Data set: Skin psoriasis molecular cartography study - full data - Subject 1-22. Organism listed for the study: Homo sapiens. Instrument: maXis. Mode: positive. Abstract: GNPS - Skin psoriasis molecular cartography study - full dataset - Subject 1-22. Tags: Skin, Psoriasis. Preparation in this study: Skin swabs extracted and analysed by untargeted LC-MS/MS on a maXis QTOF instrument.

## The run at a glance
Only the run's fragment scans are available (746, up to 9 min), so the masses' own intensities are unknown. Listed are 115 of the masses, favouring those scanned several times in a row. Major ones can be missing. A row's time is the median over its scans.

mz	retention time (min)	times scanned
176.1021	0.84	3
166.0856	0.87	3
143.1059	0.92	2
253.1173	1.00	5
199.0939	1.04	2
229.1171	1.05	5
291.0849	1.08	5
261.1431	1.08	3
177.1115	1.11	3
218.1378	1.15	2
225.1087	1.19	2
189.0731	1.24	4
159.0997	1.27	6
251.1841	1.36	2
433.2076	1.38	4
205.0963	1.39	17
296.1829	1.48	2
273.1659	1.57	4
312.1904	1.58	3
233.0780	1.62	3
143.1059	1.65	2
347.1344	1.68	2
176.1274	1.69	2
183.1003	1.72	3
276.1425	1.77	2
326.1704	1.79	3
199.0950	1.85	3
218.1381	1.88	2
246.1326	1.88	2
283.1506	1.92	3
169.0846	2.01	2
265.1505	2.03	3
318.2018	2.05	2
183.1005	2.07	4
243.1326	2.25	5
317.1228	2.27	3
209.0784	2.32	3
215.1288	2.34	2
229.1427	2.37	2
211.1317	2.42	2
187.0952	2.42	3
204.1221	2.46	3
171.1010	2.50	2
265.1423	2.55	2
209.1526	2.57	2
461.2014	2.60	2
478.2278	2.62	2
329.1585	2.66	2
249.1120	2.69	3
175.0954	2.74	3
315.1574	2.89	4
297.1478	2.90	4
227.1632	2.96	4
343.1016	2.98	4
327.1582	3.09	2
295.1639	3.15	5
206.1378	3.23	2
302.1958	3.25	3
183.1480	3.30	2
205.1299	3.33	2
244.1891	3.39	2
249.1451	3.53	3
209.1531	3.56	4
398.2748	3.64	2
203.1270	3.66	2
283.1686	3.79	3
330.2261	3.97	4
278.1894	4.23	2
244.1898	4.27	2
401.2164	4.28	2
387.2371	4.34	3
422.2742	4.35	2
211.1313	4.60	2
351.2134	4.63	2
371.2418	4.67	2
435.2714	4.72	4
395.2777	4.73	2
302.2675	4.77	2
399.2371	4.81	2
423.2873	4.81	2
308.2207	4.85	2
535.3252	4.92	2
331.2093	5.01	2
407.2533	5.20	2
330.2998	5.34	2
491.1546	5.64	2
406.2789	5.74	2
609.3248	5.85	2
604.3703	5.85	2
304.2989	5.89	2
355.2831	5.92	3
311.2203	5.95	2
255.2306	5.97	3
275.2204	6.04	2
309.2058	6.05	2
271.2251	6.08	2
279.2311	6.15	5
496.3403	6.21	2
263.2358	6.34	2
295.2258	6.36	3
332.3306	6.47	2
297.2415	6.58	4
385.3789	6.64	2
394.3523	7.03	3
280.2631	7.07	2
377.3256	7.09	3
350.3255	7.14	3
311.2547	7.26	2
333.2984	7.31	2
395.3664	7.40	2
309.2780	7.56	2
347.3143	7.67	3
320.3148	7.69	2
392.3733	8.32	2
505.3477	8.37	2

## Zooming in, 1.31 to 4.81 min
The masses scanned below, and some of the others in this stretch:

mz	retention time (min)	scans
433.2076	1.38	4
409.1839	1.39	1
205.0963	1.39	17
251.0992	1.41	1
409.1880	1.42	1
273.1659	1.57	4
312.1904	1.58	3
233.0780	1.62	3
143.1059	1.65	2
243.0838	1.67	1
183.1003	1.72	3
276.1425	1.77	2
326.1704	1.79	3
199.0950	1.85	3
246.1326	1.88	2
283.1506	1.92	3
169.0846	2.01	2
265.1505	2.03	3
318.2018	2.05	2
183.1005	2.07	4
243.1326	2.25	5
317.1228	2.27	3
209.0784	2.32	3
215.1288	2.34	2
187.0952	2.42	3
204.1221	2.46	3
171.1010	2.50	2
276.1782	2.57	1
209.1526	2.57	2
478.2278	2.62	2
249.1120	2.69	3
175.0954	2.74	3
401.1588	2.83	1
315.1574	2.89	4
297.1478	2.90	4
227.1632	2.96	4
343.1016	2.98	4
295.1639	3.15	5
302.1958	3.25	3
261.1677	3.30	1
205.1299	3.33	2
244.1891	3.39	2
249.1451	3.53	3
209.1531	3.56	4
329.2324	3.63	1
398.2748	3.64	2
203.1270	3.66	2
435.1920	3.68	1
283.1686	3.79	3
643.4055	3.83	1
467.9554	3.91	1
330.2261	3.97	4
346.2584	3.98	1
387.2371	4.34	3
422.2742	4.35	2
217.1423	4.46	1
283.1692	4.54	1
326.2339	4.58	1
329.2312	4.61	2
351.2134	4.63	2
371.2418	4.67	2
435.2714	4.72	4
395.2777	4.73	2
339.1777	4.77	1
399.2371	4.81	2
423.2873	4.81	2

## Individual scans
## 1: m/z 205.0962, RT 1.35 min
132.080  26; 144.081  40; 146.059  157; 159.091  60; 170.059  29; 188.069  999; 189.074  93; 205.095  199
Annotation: C11H12N2O2, seen as [M+H]+. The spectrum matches Tryptophan, NC(Cc1c[nH]c2ccccc12)C(=O)O (MSI level 2). The spectrum does not separate it from O=C(O)CNCc1c[nH]c2ccccc12.
Annotated peaks:
m/z 205.095 precursor
m/z 188.069 C11H10NO2+
m/z 170.059 C11H8NO+
m/z 159.091 C10H11N2+
m/z 146.059 C9H8NO+
m/z 144.081 C10H10N+
m/z 132.080 C9H10N+

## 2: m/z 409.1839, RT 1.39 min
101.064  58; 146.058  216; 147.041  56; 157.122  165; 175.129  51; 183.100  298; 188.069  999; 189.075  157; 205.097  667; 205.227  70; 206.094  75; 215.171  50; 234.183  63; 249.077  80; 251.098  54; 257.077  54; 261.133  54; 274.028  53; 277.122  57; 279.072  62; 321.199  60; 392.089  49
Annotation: Comes out with scan 1, and together they fit one molecule, C11H12N2O2, as [M+H]+ there and [2M+H]+ here. Going by this scan only: Best ion formula, uncertain: C19H30NaO8+. The call may need more than this one scan. (p = 0.59).
Annotated peaks:
m/z 261.133 C12H21O6+
m/z 157.122 C9H17O2+
m/z 147.041 C7H8NaO2+

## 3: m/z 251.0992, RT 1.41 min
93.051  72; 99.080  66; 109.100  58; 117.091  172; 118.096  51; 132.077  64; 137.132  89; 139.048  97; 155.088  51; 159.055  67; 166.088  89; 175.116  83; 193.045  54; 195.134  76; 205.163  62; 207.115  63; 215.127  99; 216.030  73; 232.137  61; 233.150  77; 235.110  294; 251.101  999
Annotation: Ion formula C10H16N2NaO4+; adduct and structure open. This ion alone may not settle the call.

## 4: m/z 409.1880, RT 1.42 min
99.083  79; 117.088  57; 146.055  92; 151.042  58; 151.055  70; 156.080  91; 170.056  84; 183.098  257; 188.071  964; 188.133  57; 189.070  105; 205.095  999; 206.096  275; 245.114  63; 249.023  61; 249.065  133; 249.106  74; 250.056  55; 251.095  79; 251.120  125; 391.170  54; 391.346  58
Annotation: Comes out with scan 1, and together they fit one molecule, C11H12N2O2, as [M+H]+ there and [2M+H]+ here. The ion is then C22H25N4O4+.
Annotated peaks:
m/z 249.065 C15H9N2O2+
m/z 205.095 C11H13N2O2+
m/z 189.070 C15H9+
m/z 188.071 C11H10NO2+
m/z 156.080 C11H10N+
m/z 146.055 C4H8N3O3+

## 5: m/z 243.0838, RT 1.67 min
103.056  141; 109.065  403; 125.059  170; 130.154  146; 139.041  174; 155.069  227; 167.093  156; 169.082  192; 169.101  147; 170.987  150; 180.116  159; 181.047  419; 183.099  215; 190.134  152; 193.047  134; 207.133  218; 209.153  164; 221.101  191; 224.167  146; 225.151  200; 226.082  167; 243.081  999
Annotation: Best ion formula, uncertain: C9H16NaO6+. This ion alone may not settle the call.

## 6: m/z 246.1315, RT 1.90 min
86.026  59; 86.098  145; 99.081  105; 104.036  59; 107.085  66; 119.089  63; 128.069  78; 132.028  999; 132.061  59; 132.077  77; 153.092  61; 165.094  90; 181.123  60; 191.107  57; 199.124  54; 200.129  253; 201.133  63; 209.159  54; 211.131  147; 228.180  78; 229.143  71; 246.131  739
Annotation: Best ion formula, uncertain: C11H20NO5+. A better scan would help confirm this. (p = 0.81).
Annotated peaks:
m/z 246.131 precursor
m/z 132.028 C4H6NO4+
m/z 128.069 C6H10NO2+
m/z 107.085 C8H11+
m/z 99.081 C6H11O+

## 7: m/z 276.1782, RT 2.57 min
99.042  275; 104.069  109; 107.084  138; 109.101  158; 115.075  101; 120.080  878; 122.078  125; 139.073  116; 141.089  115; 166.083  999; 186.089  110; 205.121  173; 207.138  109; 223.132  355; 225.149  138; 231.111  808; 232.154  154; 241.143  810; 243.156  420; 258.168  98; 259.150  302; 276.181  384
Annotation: Best ion formula, uncertain: C13H26NO5+. A better scan would help confirm this. (p = 0.82).
Annotated peaks:
m/z 276.181 precursor
m/z 258.168 C13H24NO4+
m/z 241.143 C13H21O4+
m/z 232.154 C11H22NO4+
m/z 223.132 C13H19O3+
m/z 205.121 C13H17O2+
m/z 120.080 C8H10N+
m/z 115.075 C6H11O2+
m/z 109.101 C8H13+
m/z 107.084 C8H11+

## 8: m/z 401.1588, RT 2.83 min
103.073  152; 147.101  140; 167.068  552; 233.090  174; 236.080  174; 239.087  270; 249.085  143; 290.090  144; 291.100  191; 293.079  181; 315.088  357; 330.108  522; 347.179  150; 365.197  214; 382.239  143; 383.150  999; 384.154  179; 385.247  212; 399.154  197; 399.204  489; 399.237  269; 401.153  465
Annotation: Ion formula C22H25O7+; adduct and structure open. A better scan would help confirm this.

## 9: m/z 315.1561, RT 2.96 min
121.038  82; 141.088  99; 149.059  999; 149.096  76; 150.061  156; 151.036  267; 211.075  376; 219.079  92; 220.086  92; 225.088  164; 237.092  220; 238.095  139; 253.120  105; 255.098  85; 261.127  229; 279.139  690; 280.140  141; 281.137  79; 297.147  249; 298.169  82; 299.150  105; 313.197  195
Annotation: Ion formula C19H23O4+; adduct and structure open. A better scan would help confirm this. (p = 0.91).
Annotated peaks:
m/z 297.147 C19H21O3+
m/z 261.127 C19H17O+
m/z 253.120 C17H17O2+
m/z 225.088 C15H13O2+
m/z 219.079 C16H11O+
m/z 211.075 C14H11O2+
m/z 149.096 C10H13O+
m/z 149.059 C9H9O2+

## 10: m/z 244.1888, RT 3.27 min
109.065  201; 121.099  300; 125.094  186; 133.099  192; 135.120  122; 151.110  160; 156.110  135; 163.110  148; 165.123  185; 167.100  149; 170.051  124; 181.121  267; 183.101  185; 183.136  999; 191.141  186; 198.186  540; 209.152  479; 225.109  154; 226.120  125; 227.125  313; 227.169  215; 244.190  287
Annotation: Mass differences fit H2O + NH3 to 209.152. Ranked ion formulas (unconfirmed): C13H26NO3+, score 0.44.

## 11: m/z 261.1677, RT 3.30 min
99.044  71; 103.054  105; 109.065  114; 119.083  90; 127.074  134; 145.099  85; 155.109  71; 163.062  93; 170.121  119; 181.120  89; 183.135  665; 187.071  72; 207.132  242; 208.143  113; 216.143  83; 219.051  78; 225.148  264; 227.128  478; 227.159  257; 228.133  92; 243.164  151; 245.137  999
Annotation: Best ion formula, uncertain: C13H25O5+. A better scan would help confirm this. (p = 0.76).
Annotated peaks:
m/z 245.137 C12H21O5+
m/z 227.128 C12H19O4+
m/z 225.148 C13H21O3+
m/z 145.099 C11H13+
m/z 127.074 C7H11O2+
m/z 109.065 C7H9O+
m/z 103.054 C8H7+
m/z 99.044 C5H7O2+

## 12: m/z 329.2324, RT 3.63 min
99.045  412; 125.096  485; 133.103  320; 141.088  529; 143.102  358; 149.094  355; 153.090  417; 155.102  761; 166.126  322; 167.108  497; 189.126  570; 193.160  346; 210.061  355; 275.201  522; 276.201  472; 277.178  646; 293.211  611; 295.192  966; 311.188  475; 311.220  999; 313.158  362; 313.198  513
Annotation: Best ion formula, uncertain: C18H33O5+. Much of the strong signal is not assigned to this ion.

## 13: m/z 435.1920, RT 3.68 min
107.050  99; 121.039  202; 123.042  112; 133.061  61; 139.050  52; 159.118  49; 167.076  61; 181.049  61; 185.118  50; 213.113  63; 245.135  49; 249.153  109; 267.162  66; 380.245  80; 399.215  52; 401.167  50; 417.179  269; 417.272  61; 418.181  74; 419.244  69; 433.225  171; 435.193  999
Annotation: Mass differences fit H2O to 417.179, HCl to 399.215. Small ions: 107.050 C7H7O+.

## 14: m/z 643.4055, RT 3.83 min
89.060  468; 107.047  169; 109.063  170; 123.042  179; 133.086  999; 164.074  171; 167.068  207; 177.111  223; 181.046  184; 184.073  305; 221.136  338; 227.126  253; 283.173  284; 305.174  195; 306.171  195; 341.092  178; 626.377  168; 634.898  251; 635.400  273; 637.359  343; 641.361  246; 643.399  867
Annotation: Mass differences fit NH3 to 626.377. Small ions: 89.060 C4H9O2+. Commonly read as 89.060 (polyethylene glycol unit), though other structures fit.

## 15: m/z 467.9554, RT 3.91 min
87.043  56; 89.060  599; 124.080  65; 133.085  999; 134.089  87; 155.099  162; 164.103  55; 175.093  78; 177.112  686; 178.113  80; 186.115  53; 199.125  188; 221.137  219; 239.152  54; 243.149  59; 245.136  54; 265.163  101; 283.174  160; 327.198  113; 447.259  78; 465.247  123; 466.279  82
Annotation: Small ions: 89.060 C4H9O2+, 87.043 C4H7O2+. Commonly read as 89.060 (polyethylene glycol unit), though other structures fit.

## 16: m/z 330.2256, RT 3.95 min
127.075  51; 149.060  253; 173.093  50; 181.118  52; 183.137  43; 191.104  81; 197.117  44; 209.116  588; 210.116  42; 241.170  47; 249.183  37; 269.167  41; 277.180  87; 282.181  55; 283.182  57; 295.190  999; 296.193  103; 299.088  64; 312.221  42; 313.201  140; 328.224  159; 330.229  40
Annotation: Likely formula C17H28O5 ([M+NH4]+, ion C17H32NO5+). (p = 0.94).
Annotated peaks:
m/z 330.229 precursor
m/z 313.201 C17H29O5+
m/z 295.190 C17H27O4+
m/z 277.180 C17H25O3+
m/z 197.117 C11H17O3+
m/z 183.137 C11H19O2+
m/z 149.060 C9H9O2+
m/z 127.075 C7H11O2+

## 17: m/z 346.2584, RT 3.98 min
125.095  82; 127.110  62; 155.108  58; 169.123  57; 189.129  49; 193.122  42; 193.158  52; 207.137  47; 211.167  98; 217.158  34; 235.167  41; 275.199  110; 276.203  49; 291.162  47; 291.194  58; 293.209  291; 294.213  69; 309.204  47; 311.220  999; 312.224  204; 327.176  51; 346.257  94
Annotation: Likely formula C18H32O5 ([M+NH4]+, ion C18H36NO5+). (p = 0.96).
Annotated peaks:
m/z 346.257 precursor
m/z 311.220 C18H31O4+
m/z 293.209 C18H29O3+
m/z 275.199 C18H27O2+
m/z 235.167 C15H23O2+
m/z 211.167 C13H23O2+
m/z 169.123 C10H17O2+
m/z 127.110 C8H15O+
m/z 125.095 C8H13O+

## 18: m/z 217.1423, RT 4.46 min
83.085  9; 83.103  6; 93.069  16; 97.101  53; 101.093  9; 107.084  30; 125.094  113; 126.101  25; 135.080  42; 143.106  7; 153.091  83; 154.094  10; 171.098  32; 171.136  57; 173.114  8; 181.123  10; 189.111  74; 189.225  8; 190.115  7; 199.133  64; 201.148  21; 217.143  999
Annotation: Ion formula C11H21O4+; adduct and structure open. (p = 1.00).
Annotated peaks:
m/z 217.143 precursor
m/z 199.133 C11H19O3+
m/z 189.111 C9H17O4+
m/z 181.123 C11H17O2+
m/z 171.136 C10H19O2+
m/z 153.091 C9H13O2+
m/z 143.106 C8H15O2+
m/z 135.080 C9H11O+
m/z 125.094 C8H13O+
m/z 107.084 C8H11+
m/z 97.101 C7H13+
m/z 93.069 C7H9+
m/z 83.085 C6H11+

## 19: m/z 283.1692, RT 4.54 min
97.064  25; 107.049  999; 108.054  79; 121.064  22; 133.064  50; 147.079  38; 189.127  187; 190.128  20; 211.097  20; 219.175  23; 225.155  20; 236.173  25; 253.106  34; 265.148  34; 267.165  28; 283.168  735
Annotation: Ion formula C19H23O2+; adduct and structure open. (p = 1.00).
Annotated peaks:
m/z 283.168 precursor
m/z 189.127 C13H17O+
m/z 133.064 C9H9O+
m/z 107.049 C7H7O+
Structure candidates for C19H24O3 [M+H-H2O]+, most likely first:
Centrolobol, Oc1ccc(CCCCC(O)CCc2ccc(O)cc2)cc1, p=10%
other, p=90%

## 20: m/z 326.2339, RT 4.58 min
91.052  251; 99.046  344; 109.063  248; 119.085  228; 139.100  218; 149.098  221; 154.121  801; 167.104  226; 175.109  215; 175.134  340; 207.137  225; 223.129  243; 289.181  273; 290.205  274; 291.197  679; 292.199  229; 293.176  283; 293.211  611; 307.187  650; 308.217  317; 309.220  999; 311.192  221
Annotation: Best ion formula, uncertain: C18H32NO4+. Much of the strong signal is not assigned to this ion.

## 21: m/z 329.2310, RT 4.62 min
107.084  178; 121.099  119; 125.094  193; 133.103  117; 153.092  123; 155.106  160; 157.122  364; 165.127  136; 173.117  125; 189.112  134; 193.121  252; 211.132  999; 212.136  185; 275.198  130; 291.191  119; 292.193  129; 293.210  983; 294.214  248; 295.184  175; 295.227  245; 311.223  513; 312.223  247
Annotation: Likely formula C18H32O5 ([M+H]+, ion C18H33O5+). (p = 0.81).
Annotated peaks:
m/z 311.223 C18H31O4+
m/z 293.210 C18H29O3+
m/z 275.198 C18H27O2+
m/z 211.132 C12H19O3+
m/z 189.112 C9H17O4+
m/z 173.117 C9H17O3+
m/z 165.127 C11H17O+
m/z 157.122 C9H17O2+
m/z 155.106 C9H15O2+
m/z 125.094 C8H13O+

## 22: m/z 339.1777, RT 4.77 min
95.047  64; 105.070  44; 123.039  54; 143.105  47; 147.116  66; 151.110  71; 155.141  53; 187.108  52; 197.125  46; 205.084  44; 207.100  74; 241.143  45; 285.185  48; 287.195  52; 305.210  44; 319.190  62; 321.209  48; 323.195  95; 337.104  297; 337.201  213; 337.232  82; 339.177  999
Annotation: Ion formula C16H28NaO6+; adduct and structure open. This ion alone may not settle the call.

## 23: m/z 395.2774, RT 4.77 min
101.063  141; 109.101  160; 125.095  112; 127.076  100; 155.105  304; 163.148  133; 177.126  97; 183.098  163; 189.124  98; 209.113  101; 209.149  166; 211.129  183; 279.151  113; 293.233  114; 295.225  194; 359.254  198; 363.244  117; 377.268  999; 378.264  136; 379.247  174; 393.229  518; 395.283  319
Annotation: Best ion formula, uncertain: C23H39O5+. (p = 0.57).
Annotated peaks:
m/z 379.247 C22H35O5+
m/z 377.268 C23H37O4+
m/z 359.254 C23H35O3+
m/z 295.225 C18H31O3+
m/z 293.233 C15H33O5+
m/z 177.126 C12H17O+
m/z 163.148 C12H19+
m/z 155.105 C9H15O2+
m/z 127.076 C7H11O2+
m/z 125.095 C8H13O+
m/z 109.101 C8H13+

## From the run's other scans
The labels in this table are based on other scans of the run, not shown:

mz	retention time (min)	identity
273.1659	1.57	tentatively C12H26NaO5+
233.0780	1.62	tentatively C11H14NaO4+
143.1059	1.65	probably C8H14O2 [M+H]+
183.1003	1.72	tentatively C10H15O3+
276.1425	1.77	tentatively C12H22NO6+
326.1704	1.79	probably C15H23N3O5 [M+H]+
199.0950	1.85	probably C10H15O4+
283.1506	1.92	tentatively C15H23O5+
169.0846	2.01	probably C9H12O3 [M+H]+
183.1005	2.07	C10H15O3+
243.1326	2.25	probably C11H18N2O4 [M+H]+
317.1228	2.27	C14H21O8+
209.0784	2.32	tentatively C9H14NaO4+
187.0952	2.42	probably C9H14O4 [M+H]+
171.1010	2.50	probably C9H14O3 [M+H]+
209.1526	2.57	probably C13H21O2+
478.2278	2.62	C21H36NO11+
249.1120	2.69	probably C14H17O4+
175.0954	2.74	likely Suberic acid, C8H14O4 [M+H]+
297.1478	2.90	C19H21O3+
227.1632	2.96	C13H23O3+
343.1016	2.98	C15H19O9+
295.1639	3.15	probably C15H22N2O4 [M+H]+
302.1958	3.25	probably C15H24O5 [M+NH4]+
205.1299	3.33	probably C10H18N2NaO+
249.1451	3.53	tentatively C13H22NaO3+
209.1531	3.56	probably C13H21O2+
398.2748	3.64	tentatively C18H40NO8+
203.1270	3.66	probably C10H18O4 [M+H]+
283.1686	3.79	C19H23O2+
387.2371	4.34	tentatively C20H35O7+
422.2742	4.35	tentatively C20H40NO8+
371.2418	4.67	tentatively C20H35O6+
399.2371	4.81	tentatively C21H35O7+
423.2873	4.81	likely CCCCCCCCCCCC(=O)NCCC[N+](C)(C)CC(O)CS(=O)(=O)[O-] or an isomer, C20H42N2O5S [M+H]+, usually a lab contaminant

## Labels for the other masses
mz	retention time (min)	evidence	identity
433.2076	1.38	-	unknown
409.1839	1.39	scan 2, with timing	tentatively C19H30NaO8+, though it may just be [2M+H]+ of the molecule that gives 205.0963 (putatively Tryptophan or an isomer)
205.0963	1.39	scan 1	putatively Tryptophan or an isomer, C11H12N2O2 [M+H]+
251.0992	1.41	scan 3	probably C10H16N2NaO4+
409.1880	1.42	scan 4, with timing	probably [2M+H]+ of the molecule that gives 205.0963 (putatively Tryptophan or an isomer)
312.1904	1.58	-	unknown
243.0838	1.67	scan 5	tentatively C9H16NaO6+
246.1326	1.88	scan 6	tentatively C11H20NO5+
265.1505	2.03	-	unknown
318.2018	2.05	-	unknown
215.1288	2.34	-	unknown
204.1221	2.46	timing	probably [M+NH4]+ of the molecule that gives 187.0952 (C9H14O4)
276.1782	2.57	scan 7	tentatively C13H26NO5+
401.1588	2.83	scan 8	probably C22H25O7+
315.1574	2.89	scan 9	probably C19H23O4+
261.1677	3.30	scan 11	tentatively C13H25O5+
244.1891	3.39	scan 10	unknown
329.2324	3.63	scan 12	tentatively C18H33O5+ (the spectrum may be mixed)
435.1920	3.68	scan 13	unknown
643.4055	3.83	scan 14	unknown
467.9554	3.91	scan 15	unknown
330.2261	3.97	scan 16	probably C17H28O5 [M+NH4]+
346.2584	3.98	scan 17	probably C18H32O5 [M+NH4]+
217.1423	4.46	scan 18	C11H21O4+
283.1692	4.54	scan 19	C19H23O2+
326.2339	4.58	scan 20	tentatively C18H32NO4+ (the spectrum may be mixed)
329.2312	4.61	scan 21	probably C18H32O5 [M+H]+
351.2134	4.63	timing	probably [M+Na]+ of the molecule that gives 329.2312 (C18H32O5)
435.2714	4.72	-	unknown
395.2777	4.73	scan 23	tentatively C23H39O5+
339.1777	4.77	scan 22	probably C16H28NaO6+

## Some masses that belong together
- At 1.39 min, 2 masses probably come from one molecule, putatively Tryptophan or an isomer (C11H12N2O2): 205.0963 [M+H]+ and 409.1880 [2M+H]+.
- At 2.42 min, 2 masses probably come from one molecule, C9H14O4: 187.0952 [M+H]+ and 204.1221 [M+NH4]+.
- At 4.61 min, 2 masses probably come from one molecule, C18H32O5: 329.2312 [M+H]+ and 351.2134 [M+Na]+.